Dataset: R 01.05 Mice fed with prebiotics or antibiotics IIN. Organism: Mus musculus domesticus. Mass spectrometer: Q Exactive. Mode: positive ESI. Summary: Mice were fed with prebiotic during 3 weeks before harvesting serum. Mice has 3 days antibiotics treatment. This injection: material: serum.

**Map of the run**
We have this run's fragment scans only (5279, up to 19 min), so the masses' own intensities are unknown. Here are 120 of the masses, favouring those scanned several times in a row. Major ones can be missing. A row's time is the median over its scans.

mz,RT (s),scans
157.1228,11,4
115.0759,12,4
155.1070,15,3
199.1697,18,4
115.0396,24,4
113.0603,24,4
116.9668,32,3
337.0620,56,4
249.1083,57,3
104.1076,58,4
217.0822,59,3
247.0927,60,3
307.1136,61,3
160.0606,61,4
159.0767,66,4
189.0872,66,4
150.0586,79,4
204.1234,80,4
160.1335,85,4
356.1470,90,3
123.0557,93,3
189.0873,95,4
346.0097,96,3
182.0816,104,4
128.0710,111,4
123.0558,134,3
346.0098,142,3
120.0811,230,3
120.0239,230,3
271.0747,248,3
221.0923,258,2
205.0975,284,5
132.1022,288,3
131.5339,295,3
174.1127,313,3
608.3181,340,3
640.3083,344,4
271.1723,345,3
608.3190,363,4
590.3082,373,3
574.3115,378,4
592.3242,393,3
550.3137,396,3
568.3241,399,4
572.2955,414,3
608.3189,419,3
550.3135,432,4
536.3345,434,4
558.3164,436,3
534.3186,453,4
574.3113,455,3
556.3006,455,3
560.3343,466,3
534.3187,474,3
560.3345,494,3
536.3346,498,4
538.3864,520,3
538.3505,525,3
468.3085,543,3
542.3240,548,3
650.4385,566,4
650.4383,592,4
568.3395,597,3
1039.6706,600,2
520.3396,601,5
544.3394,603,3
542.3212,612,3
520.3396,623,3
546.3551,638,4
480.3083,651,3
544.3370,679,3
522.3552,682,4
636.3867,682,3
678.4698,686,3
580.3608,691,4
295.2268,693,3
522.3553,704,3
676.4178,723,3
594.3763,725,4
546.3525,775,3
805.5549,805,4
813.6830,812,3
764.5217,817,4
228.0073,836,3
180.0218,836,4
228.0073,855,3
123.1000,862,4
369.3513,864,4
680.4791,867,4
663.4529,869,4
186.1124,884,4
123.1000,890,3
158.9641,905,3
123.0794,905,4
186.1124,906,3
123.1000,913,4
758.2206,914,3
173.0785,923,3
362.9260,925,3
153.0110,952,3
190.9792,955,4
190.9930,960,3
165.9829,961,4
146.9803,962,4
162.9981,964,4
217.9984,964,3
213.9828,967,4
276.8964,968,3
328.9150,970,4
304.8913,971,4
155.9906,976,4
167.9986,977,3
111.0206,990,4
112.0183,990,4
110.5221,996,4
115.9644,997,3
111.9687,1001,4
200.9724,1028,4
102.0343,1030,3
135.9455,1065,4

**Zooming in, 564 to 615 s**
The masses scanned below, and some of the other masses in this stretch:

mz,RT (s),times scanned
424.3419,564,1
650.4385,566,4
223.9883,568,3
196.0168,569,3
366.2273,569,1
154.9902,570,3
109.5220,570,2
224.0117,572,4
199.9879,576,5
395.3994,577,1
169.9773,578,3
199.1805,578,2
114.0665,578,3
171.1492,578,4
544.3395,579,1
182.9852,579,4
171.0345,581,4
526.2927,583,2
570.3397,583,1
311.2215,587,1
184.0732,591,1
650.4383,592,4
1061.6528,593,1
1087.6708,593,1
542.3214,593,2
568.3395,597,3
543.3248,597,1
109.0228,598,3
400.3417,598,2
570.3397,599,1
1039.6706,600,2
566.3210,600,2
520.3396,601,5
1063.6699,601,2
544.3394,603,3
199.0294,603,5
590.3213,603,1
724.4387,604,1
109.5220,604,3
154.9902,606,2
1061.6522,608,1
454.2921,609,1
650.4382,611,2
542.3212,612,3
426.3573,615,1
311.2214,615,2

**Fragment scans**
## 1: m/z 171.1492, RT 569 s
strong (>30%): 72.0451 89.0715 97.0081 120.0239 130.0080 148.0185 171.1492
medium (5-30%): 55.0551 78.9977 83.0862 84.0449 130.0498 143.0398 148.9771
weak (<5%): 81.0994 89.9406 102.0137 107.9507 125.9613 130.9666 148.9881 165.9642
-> Ion C9H19N2O+, likely [M+H]+ of C9H18N2O; structure open.
Structure candidates for C9H18N2O [M+H]+, most likely first: 3-Cyclohexyl-1,1-dimethylurea, CN(C)C(=O)NC1CCCCC1, p=0.43; not listed, p=0.57
Annotated peaks: 55.0551 = C4H7+; 72.0451 = C3H6NO+; 83.0862 = C6H11+; 84.0449 = C4H6NO+; 89.0715 = C3H9N2O+; 171.1492 = precursor

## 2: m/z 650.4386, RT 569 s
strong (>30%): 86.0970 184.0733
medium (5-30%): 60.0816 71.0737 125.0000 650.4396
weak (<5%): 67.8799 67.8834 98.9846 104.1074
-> Probably PC 25:1;O, C33H65NO9P, as [M]+.
Annotated peaks: 60.0816 = C3H10N+; 86.0970 = C5H12N+; 104.1074 = C5H14NO+; 125.0000 = C2H6O4P+; 184.0733 = C5H15NO4P+; 650.4396 = precursor

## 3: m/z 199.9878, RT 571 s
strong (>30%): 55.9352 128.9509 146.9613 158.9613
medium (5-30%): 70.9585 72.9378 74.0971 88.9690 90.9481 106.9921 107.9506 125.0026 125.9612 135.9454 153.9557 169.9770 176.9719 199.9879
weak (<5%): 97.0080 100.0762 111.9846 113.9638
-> Likely inorganic or metal-containing ion.

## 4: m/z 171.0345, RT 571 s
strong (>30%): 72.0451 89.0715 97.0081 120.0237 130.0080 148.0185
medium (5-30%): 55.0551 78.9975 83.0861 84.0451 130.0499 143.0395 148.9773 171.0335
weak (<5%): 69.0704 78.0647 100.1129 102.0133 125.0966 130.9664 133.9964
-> Formula: undetermined. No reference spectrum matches.

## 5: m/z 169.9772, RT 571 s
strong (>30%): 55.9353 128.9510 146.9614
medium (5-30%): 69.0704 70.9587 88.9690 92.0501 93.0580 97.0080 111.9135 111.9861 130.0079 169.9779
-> Likely inorganic or metal-containing ion.

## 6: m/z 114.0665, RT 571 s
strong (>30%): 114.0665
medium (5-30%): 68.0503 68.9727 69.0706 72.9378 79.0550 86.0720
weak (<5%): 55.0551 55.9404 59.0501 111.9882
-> Composition C4H8N3O+; not identified further.

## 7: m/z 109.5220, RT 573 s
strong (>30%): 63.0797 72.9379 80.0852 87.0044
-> Likely inorganic or metal-containing ion. A better scan would help confirm this.

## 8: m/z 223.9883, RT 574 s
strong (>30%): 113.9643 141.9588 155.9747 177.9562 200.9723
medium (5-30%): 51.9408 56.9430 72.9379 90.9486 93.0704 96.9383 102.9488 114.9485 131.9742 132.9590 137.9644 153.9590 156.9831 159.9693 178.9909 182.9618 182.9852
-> Likely inorganic or metal-containing ion.

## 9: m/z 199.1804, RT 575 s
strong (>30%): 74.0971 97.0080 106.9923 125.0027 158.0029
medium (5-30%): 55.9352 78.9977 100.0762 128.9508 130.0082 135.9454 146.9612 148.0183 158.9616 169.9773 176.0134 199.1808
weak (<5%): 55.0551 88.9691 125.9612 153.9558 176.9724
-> Tentative composition C11H23N2O+. A better scan would help confirm this. Some main peaks are unassigned, so the spectrum may be mixed.

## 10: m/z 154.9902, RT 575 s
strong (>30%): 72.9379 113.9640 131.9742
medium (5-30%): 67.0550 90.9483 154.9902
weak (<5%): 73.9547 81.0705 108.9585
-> Likely inorganic or metal-containing ion.

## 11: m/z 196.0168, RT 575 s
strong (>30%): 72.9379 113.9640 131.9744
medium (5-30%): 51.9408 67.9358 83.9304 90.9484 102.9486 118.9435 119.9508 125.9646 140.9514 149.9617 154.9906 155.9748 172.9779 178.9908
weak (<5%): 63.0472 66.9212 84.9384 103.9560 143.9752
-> Likely inorganic or metal-containing ion.

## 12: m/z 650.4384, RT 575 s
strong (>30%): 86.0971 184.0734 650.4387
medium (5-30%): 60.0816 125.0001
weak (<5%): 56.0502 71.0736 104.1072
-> Probably PC 25:1;O, C33H65NO9P, as [M]+.
Annotated peaks: 60.0816 = C3H10N+; 86.0971 = C5H12N+; 125.0001 = C2H6O4P+; 184.0734 = C5H15NO4P+; 650.4387 = precursor

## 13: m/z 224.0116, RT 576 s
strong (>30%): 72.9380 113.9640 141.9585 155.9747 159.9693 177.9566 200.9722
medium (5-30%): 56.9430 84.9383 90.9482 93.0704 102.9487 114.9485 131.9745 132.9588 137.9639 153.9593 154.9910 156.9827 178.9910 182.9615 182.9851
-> Likely inorganic or metal-containing ion.

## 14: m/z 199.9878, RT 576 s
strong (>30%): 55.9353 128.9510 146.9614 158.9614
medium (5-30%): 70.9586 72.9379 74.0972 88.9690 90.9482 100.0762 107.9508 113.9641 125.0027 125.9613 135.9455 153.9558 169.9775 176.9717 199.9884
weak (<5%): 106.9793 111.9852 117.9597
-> Likely inorganic or metal-containing ion.

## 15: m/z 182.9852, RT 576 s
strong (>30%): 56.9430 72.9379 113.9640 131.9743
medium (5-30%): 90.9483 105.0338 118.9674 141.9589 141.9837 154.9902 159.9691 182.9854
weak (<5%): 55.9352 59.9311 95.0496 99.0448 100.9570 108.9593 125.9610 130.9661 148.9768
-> Likely inorganic or metal-containing ion.

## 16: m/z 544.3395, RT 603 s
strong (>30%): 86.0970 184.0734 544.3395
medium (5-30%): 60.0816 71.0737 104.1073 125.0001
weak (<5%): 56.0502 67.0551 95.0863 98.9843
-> [M+H]+ of LPC 20:4, C28H50NO7P (rule-based lipid annotation).
Annotated peaks: 60.0816 = C3H10N+; 86.0970 = C5H12N+; 104.1073 = C5H14NO+; 125.0001 = C2H6O4P+; 184.0734 = C5H15NO4P+; 544.3395 = precursor

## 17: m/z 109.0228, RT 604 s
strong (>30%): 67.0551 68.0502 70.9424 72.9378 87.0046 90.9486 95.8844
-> Likely inorganic or metal-containing ion. A better scan would help confirm this.

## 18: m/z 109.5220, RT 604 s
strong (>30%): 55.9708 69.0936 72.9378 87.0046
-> Likely inorganic or metal-containing ion. A better scan would help confirm this.

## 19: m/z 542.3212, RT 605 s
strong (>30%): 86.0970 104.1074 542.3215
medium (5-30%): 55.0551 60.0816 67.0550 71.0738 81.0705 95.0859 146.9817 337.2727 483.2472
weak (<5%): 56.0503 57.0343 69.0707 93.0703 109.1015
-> Ion C26H50NNaO7P+, likely [M+Na]+ of C26H50NO7P; structure open.
Annotated peaks: 55.0551 = C4H7+; 60.0816 = C3H10N+; 67.0550 = C5H7+; 81.0705 = C6H9+; 86.0970 = C5H12N+; 95.0859 = C7H11+; 104.1074 = C5H14NO+; 146.9817 = C2H5NaO4P+; 337.2727 = C19H38NaO3+; 542.3215 = precursor

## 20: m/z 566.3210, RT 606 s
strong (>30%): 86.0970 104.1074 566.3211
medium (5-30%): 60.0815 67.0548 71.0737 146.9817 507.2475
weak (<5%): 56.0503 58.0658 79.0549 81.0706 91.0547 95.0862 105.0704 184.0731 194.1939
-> Comes out with scan 16, and the two masses fit one molecule, C28H50NO7P, as [M+H]+ there and [M+Na]+ here. The ion is then C28H50NNaO7P+.
Annotated peaks: 60.0815 = C3H10N+; 67.0548 = C5H7+; 86.0970 = C5H12N+; 91.0547 = C7H7+; 104.1074 = C5H14NO+; 146.9817 = C2H5NaO4P+; 566.3211 = precursor

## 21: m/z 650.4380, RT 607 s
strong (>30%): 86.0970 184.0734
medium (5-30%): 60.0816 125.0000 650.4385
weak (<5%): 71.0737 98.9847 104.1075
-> Probably PC 25:1;O, C33H65NO9P, as [M]+.
Annotated peaks: 60.0816 = C3H10N+; 86.0970 = C5H12N+; 104.1075 = C5H14NO+; 125.0000 = C2H6O4P+; 184.0734 = C5H15NO4P+; 650.4385 = precursor

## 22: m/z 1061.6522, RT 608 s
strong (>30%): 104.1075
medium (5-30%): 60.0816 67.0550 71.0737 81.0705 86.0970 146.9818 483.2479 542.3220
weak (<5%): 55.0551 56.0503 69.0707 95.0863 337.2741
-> Appears at about the same time as scan 19, and together they fit one molecule, C26H50NO7P, as [M+Na]+ there and [2M+Na]+ here. So this ion is probably C52H100N2NaO14P2+.
Annotated peaks: 60.0816 = C3H10N+; 67.0550 = C5H7+; 81.0705 = C6H9+; 86.0970 = C5H12N+; 104.1075 = C5H14NO+; 146.9818 = C2H5NaO4P+

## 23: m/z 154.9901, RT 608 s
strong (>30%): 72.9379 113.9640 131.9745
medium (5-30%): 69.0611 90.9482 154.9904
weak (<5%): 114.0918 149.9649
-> Likely inorganic or metal-containing ion.

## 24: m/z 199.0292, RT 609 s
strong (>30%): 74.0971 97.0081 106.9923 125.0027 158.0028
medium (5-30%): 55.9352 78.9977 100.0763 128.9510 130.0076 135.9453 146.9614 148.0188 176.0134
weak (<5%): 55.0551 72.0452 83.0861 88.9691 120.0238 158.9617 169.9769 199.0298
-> Formula: undetermined. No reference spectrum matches.

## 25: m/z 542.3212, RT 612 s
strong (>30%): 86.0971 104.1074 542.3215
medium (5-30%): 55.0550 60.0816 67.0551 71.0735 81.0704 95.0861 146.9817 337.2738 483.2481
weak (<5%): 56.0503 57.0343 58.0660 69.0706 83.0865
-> Ion C26H50NNaO7P+, likely [M+Na]+ of C26H50NO7P; structure open. Likely class: Glycerophospholipids.
Annotated peaks: 55.0550 = C4H7+; 60.0816 = C3H10N+; 67.0551 = C5H7+; 69.0706 = C5H9+; 81.0704 = C6H9+; 86.0971 = C5H12N+; 95.0861 = C7H11+; 104.1074 = C5H14NO+; 146.9817 = C2H5NaO4P+; 483.2481 = C23H41NaO7P+; 542.3215 = precursor

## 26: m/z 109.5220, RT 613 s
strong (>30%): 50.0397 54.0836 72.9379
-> Likely inorganic or metal-containing ion. A better scan would help confirm this.

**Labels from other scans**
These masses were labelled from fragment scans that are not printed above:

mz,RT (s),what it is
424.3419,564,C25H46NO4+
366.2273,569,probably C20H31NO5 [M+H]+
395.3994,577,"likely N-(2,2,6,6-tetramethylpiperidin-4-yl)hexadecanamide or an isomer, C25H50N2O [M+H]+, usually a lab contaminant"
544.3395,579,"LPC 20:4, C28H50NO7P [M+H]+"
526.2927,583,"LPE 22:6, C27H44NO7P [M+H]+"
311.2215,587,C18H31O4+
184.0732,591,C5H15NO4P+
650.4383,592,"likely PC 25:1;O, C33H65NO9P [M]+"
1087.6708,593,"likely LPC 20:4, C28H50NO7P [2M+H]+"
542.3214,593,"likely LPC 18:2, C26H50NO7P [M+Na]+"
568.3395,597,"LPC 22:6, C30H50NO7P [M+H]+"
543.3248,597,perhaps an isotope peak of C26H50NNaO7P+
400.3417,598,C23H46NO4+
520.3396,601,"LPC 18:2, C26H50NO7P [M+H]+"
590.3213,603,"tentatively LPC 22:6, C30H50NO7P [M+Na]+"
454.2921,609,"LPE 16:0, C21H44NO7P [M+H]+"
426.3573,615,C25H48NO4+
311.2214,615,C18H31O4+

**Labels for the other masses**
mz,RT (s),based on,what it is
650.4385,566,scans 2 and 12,"likely PC 25:1;O, C33H65NO9P [M]+"
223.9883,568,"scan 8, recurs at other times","probably an inorganic or metal-containing ion (perhaps background, or a peak's tail)"
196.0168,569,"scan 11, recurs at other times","probably an inorganic or metal-containing ion (perhaps background, or a peak's tail)"
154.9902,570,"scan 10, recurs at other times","probably an inorganic or metal-containing ion (perhaps background, or a peak's tail)"
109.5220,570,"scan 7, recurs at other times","probably an inorganic or metal-containing ion (perhaps background, or a peak's tail)"
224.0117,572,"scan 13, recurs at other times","probably an inorganic or metal-containing ion (perhaps background, or a peak's tail)"
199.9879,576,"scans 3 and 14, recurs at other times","probably an inorganic or metal-containing ion (perhaps background, or a peak's tail)"
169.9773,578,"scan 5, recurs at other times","probably an inorganic or metal-containing ion (perhaps background, or a peak's tail)"
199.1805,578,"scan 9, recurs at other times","tentatively C11H23N2O+ (the spectrum may be mixed) (perhaps background, or a peak's tail)"
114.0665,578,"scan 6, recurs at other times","probably C4H8N3O+ (perhaps background, or a peak's tail)"
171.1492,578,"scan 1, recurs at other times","probably C9H18N2O [M+H]+ (perhaps background, or a peak's tail)"
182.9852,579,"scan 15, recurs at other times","probably an inorganic or metal-containing ion (perhaps background, or a peak's tail)"
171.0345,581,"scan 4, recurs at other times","not assigned (perhaps background, or a peak's tail)"
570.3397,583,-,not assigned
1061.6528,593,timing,probably [2M+Na]+ of the molecule that gives 542.3214 (likely LPC 18:2)
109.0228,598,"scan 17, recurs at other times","probably an inorganic or metal-containing ion (perhaps background, or a peak's tail)"
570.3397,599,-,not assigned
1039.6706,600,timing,probably [2M+H]+ of the molecule that gives 520.3396 (LPC 18:2)
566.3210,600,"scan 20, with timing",probably [M+Na]+ of the molecule that gives 544.3394 (LPC 20:4)
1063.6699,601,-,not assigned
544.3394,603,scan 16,"LPC 20:4, C28H50NO7P [M+H]+"
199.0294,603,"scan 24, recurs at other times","not assigned (perhaps background, or a peak's tail)"
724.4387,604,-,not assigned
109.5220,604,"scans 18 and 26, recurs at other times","probably an inorganic or metal-containing ion (perhaps background, or a peak's tail)"
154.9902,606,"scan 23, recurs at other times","probably an inorganic or metal-containing ion (perhaps background, or a peak's tail)"
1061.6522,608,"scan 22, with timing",probably [2M+Na]+ of the molecule that gives 542.3212 (C26H50NO7P)
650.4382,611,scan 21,"likely PC 25:1;O, C33H65NO9P [M]+"
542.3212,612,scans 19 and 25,probably C26H50NO7P [M+Na]+

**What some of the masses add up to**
- At 593 s, 2 masses probably come from one molecule, likely LPC 18:2 (C26H50NO7P): 542.3214 [M+Na]+ and 1061.6528 [2M+Na]+.
- At 601 s, 2 masses probably come from one molecule, LPC 18:2 (C26H50NO7P): 520.3396 [M+H]+ and 1039.6706 [2M+H]+.
- At 603 s, 2 masses probably come from one molecule, LPC 20:4 (C28H50NO7P): 544.3394 [M+H]+ and 566.3210 [M+Na]+.
- At 612 s, 2 masses probably come from one molecule, C26H50NO7P: 542.3212 [M+Na]+ and 1061.6522 [2M+Na]+.